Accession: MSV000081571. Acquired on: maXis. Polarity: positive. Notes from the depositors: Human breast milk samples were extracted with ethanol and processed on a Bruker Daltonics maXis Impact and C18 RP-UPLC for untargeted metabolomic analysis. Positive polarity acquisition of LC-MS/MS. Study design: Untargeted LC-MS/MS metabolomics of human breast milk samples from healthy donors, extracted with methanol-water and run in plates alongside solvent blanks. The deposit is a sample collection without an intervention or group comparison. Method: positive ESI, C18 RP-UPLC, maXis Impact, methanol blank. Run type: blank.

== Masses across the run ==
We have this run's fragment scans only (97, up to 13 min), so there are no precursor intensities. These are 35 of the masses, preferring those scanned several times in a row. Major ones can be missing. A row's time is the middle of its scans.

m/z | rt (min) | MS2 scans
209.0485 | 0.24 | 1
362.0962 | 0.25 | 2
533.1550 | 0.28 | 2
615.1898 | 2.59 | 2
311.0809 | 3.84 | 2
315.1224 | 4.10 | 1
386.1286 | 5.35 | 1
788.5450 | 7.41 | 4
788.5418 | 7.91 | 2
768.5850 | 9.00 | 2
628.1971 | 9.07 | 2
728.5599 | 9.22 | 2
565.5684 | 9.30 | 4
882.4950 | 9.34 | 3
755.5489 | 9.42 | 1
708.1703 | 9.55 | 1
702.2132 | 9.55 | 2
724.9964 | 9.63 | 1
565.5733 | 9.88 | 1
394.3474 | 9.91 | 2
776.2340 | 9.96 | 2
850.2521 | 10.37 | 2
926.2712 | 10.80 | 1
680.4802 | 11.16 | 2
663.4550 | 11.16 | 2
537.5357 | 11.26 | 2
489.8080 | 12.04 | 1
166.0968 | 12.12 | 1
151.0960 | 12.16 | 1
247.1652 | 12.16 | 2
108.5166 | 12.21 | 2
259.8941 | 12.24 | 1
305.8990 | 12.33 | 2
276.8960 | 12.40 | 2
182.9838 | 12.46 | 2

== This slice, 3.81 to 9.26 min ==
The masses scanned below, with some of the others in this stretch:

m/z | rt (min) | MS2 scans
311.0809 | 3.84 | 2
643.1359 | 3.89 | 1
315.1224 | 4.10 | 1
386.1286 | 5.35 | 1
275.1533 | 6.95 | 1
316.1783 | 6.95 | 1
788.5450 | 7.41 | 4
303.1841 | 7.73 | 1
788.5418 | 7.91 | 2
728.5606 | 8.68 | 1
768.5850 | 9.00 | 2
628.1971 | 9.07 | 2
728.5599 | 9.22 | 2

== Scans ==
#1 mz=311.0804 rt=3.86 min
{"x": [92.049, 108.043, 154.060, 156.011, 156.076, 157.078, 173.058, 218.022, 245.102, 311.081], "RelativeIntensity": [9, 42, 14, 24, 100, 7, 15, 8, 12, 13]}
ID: Likely Sulfadimethoxine, COc1cc(NS(=O)(=O)c2ccc(N)cc2)nc(OC)n1 (C12H14N4O4S, [M+H]+). Confidence 0.78.
Chance of each structure for C12H14N4O4S [M+H]+:
  Sulfadimethoxine, COc1cc(NS(=O)(=O)c2ccc(N)cc2)nc(OC)n1 (0.78)
  sulphamoprine, COc1cc(OC)nc(NS(=O)(=O)c2ccc(N)cc2)n1 (0.09)
  Sulfadoxine, COc1ncnc(NS(=O)(=O)c2ccc(N)cc2)c1OC (0.05)
  not listed (0.08)

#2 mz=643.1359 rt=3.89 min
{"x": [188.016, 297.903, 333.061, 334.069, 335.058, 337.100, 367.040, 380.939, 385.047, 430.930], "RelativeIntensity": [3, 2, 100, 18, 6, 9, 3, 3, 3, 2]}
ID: Elutes with scan 1, and together they fit one molecule, C12H14N4O4S, as [M+H]+ there and [2M+Na]+ here. So this ion is probably C24H28N8NaO8S2+.

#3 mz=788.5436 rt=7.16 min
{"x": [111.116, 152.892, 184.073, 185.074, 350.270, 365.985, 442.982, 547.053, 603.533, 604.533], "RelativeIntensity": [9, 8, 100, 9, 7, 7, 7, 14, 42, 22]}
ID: Peaks explained: 603.533 C39H71O4+, 350.270 C21H36NO3+, 111.116 C8H15+. phosphatidylserine; PS 36:2; C42H78NO10P; [M+H]+. Sum composition; the individual chains are not resolved.

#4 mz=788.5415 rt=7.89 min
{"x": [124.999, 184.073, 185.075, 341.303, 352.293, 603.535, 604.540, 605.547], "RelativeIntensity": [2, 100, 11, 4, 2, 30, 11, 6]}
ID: Likely formula C42H78NO10P ([M+H]+, ion C42H79NO10P+). Confidence 0.96.

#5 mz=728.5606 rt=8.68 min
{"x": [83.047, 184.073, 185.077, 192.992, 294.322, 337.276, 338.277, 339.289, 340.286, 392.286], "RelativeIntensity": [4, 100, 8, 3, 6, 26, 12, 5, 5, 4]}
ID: Ion formula C41H79NO7P+; adduct and structure open. Confidence 0.94.

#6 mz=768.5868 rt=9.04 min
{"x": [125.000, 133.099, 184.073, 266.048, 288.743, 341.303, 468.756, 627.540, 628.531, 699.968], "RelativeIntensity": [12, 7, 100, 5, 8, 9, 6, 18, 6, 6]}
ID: [M+H]+ of PC O-36:4, C44H82NO7P. Confidence 0.94.

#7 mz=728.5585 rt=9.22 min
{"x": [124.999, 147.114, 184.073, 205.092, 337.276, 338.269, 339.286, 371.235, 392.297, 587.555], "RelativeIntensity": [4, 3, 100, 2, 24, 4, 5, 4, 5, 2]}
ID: Assigned ions: 392.297 C27H38NO+, 184.073 C5H15NO4P+. Ion formula C41H79NO7P+; adduct and structure open. Confidence 0.94. Likely class: Glycerophospholipids.

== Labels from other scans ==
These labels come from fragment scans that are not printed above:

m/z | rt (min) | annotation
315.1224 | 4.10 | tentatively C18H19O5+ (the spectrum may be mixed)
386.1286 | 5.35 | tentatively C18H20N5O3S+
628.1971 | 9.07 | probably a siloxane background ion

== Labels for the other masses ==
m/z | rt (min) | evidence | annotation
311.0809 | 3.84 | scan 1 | likely Sulfadimethoxine, C12H14N4O4S [M+H]+, often an added standard
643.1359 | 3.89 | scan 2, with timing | probably [2M+Na]+ of the molecule that gives 311.0809 (likely Sulfadimethoxine), often an added standard
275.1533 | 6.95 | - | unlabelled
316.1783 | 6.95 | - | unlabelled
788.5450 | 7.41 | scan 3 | PS 36:2, C42H78NO10P [M+H]+
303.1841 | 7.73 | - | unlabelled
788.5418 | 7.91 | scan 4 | probably C42H78NO10P [M+H]+
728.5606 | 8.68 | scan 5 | C41H79NO7P+
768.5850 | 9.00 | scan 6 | PC O-36:4, C44H82NO7P [M+H]+
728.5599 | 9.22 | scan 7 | C41H79NO7P+

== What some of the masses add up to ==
- At 3.84 min, 2 masses probably come from one molecule, likely Sulfadimethoxine (C12H14N4O4S), often an added standard: 311.0809 [M+H]+ and 643.1359 [2M+Na]+.